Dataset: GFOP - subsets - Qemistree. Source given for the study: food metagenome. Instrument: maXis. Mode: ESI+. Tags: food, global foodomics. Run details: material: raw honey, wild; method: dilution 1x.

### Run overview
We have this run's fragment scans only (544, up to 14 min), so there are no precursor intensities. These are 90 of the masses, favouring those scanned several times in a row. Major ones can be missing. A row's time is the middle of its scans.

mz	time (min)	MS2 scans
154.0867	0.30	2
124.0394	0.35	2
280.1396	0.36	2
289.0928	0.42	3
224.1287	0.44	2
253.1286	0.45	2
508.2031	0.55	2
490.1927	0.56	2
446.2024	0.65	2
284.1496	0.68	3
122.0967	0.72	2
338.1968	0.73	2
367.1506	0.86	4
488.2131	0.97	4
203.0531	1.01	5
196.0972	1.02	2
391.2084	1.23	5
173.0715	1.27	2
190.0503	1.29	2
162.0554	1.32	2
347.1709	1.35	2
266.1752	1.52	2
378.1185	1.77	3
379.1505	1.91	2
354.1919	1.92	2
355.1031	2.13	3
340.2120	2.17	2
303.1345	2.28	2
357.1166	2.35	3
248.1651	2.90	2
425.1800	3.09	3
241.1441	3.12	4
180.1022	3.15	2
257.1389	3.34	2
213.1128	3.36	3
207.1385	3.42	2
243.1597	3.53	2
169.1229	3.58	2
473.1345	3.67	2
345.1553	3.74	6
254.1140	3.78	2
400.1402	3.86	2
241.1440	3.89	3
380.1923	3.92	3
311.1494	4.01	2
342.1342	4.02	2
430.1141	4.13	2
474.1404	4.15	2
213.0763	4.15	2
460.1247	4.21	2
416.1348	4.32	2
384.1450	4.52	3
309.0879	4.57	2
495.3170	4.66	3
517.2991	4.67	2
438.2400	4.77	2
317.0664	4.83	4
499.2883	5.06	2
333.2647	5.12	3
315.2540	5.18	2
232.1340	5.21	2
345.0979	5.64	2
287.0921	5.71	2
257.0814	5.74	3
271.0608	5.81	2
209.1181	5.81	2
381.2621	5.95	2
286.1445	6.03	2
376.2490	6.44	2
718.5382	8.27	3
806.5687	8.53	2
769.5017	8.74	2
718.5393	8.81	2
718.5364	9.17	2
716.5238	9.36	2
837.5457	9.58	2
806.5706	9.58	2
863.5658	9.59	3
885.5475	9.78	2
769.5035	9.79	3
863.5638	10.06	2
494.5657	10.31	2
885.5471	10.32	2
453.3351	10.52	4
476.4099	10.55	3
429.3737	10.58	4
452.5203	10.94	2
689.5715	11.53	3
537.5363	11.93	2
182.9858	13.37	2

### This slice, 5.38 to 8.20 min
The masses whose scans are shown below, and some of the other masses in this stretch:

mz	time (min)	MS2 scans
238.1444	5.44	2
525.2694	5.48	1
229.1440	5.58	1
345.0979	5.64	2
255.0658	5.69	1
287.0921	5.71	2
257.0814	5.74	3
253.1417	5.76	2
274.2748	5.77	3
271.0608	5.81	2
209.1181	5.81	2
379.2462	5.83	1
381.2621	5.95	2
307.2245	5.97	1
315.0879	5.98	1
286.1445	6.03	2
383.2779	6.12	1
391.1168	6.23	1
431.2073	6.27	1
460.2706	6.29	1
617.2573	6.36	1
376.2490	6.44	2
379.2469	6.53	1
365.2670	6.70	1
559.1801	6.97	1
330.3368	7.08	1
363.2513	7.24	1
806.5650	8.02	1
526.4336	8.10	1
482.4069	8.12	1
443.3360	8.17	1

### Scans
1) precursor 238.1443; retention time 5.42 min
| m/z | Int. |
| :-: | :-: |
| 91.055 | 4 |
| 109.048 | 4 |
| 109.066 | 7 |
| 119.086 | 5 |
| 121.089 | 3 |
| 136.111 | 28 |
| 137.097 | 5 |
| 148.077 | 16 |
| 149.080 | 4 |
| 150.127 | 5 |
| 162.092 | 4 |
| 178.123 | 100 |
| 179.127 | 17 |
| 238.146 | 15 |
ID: C13H20NO3+; most likely C13H19NO3 as [M+H]+. No structure assigned. This scan alone may not settle the call.
Annotated peaks: m/z 119.086 C9H11+; m/z 137.097 C9H13O+; m/z 148.077 C9H10NO+; m/z 162.092 C10H12NO+; m/z 178.123 C11H16NO+; m/z 238.146 C13H20NO3+ precursor

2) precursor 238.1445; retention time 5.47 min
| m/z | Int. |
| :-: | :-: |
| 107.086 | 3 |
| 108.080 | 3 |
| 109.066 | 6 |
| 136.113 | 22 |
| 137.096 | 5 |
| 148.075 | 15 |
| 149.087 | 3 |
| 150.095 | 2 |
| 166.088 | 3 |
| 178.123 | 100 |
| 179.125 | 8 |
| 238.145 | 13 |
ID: C13H20NO3+; most likely C13H19NO3 as [M+H]+. No structure assigned.
Annotated peaks: m/z 136.113 C9H14N+; m/z 137.096 C9H13O+; m/z 148.075 C9H10NO+; m/z 178.123 C11H16NO+; m/z 238.145 C13H20NO3+ precursor

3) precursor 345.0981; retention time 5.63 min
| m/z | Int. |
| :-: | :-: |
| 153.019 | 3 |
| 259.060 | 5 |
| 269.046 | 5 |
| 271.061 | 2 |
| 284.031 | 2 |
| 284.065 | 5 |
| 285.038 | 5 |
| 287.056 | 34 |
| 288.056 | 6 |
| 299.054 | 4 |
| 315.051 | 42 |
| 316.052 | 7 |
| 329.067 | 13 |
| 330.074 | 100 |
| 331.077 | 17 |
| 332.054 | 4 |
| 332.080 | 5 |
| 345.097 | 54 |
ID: Likely Pachypodol, COc1cc(O)c2c(=O)c(OC)c(-c3ccc(O)c(OC)c3)oc2c1 or a close isomer (C18H16O7, [M+H]+). Likely class: Flavonoids.
Annotated peaks: m/z 259.060 C14H11O5+; m/z 269.046 C15H9O5+; m/z 287.056 C15H11O6+; m/z 315.051 C16H11O7+; m/z 329.067 C17H13O7+; m/z 330.074 C17H14O7+•; m/z 345.097 C18H17O7+ precursor
Possible structures for C18H16O7 [M+H]+ (probability): Pachypodol, COc1cc(O)c2c(=O)c(OC)c(-c3ccc(O)c(OC)c3)oc2c1, p=49%; Ayanin, COc1cc(O)c2c(=O)c(OC)c(-c3ccc(OC)c(O)c3)oc2c1, p=11%; other, p=40%

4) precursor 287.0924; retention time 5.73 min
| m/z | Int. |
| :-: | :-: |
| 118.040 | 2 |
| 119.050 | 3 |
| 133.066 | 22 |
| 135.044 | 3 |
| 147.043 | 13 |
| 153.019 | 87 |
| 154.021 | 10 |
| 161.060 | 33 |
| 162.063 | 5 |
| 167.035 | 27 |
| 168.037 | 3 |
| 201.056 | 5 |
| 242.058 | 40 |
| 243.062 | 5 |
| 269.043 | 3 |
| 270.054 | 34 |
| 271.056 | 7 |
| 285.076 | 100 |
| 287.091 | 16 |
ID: The ion is C16H15O5+.
Annotated peaks: m/z 133.066 C9H9O+; m/z 147.043 C9H7O2+; m/z 153.019 C7H5O4+; m/z 161.060 C10H9O2+; m/z 167.035 C8H7O4+; m/z 201.056 C12H9O3+; m/z 242.058 C14H10O4+•; m/z 287.091 C16H15O5+ precursor

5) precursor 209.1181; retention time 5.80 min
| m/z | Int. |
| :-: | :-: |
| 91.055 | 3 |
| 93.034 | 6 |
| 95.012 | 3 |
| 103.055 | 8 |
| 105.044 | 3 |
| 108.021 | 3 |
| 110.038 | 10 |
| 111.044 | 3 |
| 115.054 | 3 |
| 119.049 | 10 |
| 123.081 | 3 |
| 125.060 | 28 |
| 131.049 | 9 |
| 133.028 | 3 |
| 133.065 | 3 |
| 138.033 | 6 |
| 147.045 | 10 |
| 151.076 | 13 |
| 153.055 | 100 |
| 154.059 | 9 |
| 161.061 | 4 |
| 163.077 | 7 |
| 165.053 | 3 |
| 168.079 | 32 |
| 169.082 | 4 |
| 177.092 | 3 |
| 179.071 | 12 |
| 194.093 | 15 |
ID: The ion is C12H17O3+. Likely class: Phenol ethers.
Annotated peaks: m/z 93.034 C6H5O+; m/z 103.055 C8H7+; m/z 119.049 C8H7O+; m/z 125.060 C7H9O2+; m/z 131.049 C9H7O+; m/z 147.045 C9H7O2+; m/z 151.076 C9H11O2+; m/z 153.055 C8H9O3+; m/z 168.079 C9H12O3+•; m/z 179.071 C10H11O3+

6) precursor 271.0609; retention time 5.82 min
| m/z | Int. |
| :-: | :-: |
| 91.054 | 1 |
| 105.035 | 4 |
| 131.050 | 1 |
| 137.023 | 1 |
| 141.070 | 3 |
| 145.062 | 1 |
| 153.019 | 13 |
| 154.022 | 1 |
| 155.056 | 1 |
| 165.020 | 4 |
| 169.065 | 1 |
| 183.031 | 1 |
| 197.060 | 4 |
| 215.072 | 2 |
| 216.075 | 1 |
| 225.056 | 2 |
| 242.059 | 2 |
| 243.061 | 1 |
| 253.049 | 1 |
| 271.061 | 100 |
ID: Ion formula probably C15H11O5+. The call may need more than this one scan.
Annotated peaks: m/z 91.054 C7H7+; m/z 131.050 C9H7O+; m/z 141.070 C11H9+; m/z 153.019 C7H5O4+; m/z 165.020 C8H5O4+; m/z 169.065 C12H9O+; m/z 197.060 C13H9O2+; m/z 215.072 C13H11O3+; m/z 253.049 C15H9O4+; m/z 271.061 C15H11O5+ precursor

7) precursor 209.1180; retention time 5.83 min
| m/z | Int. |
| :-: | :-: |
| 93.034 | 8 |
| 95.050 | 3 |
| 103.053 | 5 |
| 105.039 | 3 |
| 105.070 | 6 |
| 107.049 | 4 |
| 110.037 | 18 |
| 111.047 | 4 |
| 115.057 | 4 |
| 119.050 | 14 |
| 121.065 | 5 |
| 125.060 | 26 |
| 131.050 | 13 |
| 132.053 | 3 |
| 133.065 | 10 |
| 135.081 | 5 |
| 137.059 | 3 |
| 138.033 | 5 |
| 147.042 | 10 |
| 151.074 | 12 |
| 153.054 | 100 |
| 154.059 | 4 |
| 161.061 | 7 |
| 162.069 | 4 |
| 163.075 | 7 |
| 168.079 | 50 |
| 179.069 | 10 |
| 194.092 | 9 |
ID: The ion is C12H17O3+. Likely class: Phenol ethers.
Annotated peaks: m/z 93.034 C6H5O+; m/z 105.070 C8H9+; m/z 107.049 C7H7O+; m/z 110.037 C6H6O2+•; m/z 119.050 C8H7O+; m/z 121.065 C8H9O+; m/z 125.060 C7H9O2+; m/z 131.050 C9H7O+; m/z 133.065 C9H9O+; m/z 135.081 C9H11O+; m/z 153.054 C8H9O3+; m/z 161.061 C10H9O2+; m/z 163.075 C10H11O2+; m/z 168.079 C9H12O3+•

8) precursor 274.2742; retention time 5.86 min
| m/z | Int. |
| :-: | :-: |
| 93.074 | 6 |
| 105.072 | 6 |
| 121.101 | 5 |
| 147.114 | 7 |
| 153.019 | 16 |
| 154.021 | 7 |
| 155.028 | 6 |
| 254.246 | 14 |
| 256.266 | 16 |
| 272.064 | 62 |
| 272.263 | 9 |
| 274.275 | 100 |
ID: The ion is C16H36NO2+. This scan alone may not settle the call.

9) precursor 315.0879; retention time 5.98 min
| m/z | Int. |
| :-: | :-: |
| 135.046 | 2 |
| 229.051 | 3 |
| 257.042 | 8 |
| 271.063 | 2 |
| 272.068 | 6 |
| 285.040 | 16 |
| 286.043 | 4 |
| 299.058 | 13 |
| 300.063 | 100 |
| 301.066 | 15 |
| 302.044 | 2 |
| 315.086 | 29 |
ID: Formula candidates: C17H15O6+, score 0.30. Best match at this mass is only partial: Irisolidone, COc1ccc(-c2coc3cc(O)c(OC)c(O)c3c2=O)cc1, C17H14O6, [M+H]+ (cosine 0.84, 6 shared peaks).

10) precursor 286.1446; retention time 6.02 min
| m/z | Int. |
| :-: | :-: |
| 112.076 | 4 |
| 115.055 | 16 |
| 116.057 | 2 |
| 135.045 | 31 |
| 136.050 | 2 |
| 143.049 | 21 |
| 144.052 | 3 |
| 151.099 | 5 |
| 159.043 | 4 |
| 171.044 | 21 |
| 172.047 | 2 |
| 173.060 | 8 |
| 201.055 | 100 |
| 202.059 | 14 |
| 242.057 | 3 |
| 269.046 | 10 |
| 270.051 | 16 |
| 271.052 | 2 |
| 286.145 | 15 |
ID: Ion formula probably C17H20NO3+. The call may need more than this one scan.
Annotated peaks: m/z 115.055 C9H7+; m/z 135.045 C8H7O2+; m/z 143.049 C10H7O+; m/z 171.044 C11H7O2+; m/z 173.060 C11H9O2+; m/z 201.055 C12H9O3+; m/z 286.145 C17H20NO3+ precursor

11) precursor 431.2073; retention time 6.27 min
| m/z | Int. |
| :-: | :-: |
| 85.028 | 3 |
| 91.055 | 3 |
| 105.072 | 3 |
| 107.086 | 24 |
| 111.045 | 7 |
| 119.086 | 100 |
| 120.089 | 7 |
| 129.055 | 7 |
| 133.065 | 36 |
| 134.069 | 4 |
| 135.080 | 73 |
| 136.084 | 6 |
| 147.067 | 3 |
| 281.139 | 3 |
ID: Ion formula probably C24H31O7+.
Annotated peaks: m/z 107.086 C8H11+; m/z 111.045 C6H7O2+; m/z 119.086 C9H11+; m/z 129.055 C6H9O3+; m/z 133.065 C9H9O+; m/z 135.080 C9H11O+

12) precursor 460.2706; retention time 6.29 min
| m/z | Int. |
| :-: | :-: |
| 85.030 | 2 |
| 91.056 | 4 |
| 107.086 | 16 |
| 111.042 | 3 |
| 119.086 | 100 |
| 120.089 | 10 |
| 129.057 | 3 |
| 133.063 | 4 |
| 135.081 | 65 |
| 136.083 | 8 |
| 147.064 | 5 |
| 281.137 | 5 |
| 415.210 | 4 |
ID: Low-mass fragments fit 135.081 C9H11O+, 119.086 C9H11+. No formula scored well. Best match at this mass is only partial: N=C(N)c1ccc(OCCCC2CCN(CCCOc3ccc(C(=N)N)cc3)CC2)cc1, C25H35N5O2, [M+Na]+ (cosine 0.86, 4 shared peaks).

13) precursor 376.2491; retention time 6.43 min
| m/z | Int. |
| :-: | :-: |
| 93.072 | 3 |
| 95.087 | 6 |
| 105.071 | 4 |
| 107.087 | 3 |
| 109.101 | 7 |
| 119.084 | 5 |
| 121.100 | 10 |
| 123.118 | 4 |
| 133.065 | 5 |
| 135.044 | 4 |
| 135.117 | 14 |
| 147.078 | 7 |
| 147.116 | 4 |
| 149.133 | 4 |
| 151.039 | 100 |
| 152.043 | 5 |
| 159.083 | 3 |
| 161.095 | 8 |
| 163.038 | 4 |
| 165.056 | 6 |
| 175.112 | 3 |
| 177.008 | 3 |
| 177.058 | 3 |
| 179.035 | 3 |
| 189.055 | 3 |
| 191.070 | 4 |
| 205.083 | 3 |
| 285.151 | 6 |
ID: [M+NH4]+ of C22H30O4; best candidate, uncertain: CC(C)=CCCC(C)=CCC(O)C(C)=CCc1cc(C(=O)O)ccc1O. Likely class: Prenol lipids.
Annotated peaks: m/z 109.101 C8H13+; m/z 133.065 C9H9O+; m/z 135.044 C8H7O2+; m/z 135.117 C10H15+; m/z 151.039 C8H7O3+; m/z 165.056 C9H9O3+
Possible structures for C22H30O4 [M+NH4]+ (probability): CC(C)=CCCC(C)=CCC(O)C(C)=CCc1cc(C(=O)O)ccc1O, p=54%; CC(C)=CC(O)CC(C)=CCCC(C)=CCc1cc(C(=O)O)ccc1O (in silico), p=5%; other, p=41%

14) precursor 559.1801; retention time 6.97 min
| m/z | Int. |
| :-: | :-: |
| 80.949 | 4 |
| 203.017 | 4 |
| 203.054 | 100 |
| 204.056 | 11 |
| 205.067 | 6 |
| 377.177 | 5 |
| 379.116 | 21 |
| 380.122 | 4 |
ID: Ion formula probably C26H32NaO12+.
Annotated peaks: m/z 203.017 C5H8NaO7+; m/z 203.054 C6H12NaO6+; m/z 377.177 C24H25O4+; m/z 379.116 C20H20NaO6+

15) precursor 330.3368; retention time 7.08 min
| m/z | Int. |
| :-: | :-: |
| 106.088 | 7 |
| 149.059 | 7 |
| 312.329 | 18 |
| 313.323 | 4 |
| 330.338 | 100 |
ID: The ion is C20H44NO2+. This scan alone may not settle the call.

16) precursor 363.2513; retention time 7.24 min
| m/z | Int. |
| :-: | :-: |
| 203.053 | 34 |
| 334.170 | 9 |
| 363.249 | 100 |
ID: Ion formula probably C20H36NaO4+. Another ion of the same compound would help confirm this.

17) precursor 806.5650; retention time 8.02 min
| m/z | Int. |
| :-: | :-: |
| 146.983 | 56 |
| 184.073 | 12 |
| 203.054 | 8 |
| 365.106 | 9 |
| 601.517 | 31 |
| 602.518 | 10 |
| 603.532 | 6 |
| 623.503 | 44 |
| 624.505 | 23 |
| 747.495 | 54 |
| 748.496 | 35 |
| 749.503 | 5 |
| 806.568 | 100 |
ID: Ion formula probably C44H82NNaO8P+. Likely class: Glycerophospholipids.
Annotated peaks: m/z 146.983 C2H5NaO4P+; m/z 601.517 C37H70NaO4+; m/z 603.532 C37H72NaO4+; m/z 747.495 C41H73NaO8P+; m/z 806.568 C44H82NNaO8P+ precursor

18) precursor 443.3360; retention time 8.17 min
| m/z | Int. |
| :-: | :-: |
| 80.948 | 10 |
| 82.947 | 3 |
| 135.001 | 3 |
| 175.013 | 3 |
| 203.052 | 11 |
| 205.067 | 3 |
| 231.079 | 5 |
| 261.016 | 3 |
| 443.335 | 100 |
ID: Ion formula probably C23H48NaO6+. Another ion of the same compound would help confirm this.

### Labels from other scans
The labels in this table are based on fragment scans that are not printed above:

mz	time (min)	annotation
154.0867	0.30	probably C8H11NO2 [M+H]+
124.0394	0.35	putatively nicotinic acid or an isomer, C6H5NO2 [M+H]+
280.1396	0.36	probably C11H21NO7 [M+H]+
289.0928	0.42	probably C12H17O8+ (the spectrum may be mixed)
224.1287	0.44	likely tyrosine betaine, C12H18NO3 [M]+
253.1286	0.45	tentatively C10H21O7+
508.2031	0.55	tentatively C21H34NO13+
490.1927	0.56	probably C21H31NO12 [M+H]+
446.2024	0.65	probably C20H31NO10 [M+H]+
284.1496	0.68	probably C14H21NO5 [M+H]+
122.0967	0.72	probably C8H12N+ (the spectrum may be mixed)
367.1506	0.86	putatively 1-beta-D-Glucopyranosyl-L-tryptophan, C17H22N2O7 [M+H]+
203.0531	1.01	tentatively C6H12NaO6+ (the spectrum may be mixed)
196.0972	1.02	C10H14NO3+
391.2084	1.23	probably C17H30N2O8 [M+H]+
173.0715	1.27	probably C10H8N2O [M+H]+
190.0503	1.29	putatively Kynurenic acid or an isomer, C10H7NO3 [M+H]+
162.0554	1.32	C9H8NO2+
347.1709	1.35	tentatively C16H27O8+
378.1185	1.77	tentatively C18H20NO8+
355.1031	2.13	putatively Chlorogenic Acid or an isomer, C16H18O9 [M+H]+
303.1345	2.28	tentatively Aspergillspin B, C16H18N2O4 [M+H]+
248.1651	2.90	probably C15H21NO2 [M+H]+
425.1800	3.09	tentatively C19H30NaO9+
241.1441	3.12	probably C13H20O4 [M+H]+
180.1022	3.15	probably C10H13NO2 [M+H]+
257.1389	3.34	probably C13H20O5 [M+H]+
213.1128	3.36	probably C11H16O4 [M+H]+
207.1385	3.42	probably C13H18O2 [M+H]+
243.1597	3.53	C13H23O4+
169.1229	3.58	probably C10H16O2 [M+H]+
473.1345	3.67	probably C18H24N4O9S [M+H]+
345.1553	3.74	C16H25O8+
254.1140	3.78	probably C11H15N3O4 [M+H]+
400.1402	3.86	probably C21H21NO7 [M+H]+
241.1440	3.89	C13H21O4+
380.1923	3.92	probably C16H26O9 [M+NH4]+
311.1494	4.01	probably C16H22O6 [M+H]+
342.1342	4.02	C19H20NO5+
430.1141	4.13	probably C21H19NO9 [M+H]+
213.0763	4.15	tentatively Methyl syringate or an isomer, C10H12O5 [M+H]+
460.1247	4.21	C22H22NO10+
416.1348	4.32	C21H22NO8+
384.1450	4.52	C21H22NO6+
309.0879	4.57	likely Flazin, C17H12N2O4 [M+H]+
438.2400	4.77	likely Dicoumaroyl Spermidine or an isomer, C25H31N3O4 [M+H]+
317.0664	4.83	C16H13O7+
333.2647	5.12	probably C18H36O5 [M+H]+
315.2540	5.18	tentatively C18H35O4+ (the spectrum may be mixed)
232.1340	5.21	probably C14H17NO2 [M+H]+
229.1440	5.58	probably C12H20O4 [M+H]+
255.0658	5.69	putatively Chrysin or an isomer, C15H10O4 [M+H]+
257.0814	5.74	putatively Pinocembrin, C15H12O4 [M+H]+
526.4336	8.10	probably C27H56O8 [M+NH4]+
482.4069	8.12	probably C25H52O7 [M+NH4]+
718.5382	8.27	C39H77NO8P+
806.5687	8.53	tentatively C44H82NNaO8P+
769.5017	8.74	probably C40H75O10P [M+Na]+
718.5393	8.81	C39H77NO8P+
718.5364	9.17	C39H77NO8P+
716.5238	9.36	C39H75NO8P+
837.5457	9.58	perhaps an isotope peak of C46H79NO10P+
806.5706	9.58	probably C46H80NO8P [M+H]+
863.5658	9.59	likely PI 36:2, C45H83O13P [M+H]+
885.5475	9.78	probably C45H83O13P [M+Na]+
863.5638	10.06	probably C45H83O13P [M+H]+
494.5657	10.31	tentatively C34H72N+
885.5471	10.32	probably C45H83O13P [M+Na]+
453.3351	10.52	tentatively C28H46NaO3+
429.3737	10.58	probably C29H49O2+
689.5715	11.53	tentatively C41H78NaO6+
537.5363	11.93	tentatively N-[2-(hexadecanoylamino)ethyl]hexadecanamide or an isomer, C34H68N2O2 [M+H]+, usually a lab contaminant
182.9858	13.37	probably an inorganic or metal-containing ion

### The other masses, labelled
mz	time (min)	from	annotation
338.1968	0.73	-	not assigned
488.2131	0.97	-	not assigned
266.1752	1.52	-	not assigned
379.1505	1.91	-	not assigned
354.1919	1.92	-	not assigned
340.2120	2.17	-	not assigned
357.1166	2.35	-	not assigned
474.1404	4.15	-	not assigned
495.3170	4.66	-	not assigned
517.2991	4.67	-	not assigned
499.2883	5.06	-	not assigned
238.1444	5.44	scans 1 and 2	probably C13H19NO3 [M+H]+
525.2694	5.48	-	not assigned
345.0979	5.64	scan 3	likely Pachypodol or an isomer, C18H16O7 [M+H]+
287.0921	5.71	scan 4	C16H15O5+
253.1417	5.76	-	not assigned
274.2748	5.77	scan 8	probably C16H36NO2+
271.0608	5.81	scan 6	tentatively C15H11O5+
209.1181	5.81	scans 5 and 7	C12H17O3+
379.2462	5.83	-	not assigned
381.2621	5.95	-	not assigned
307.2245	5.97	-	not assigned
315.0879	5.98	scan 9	not assigned
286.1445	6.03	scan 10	tentatively C17H20NO3+
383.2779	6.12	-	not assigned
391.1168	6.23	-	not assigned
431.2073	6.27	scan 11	tentatively C24H31O7+
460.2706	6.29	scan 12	not assigned
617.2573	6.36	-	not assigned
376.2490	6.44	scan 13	tentatively CC(C)=CCCC(C)=CCC(O)C(C)=CCc1cc(C(=O)O)ccc1O, C22H30O4 [M+NH4]+
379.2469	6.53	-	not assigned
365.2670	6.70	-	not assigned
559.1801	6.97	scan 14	tentatively C26H32NaO12+
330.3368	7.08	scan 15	probably C20H44NO2+
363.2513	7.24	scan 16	tentatively C20H36NaO4+
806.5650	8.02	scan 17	tentatively C44H82NNaO8P+
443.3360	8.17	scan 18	tentatively C23H48NaO6+
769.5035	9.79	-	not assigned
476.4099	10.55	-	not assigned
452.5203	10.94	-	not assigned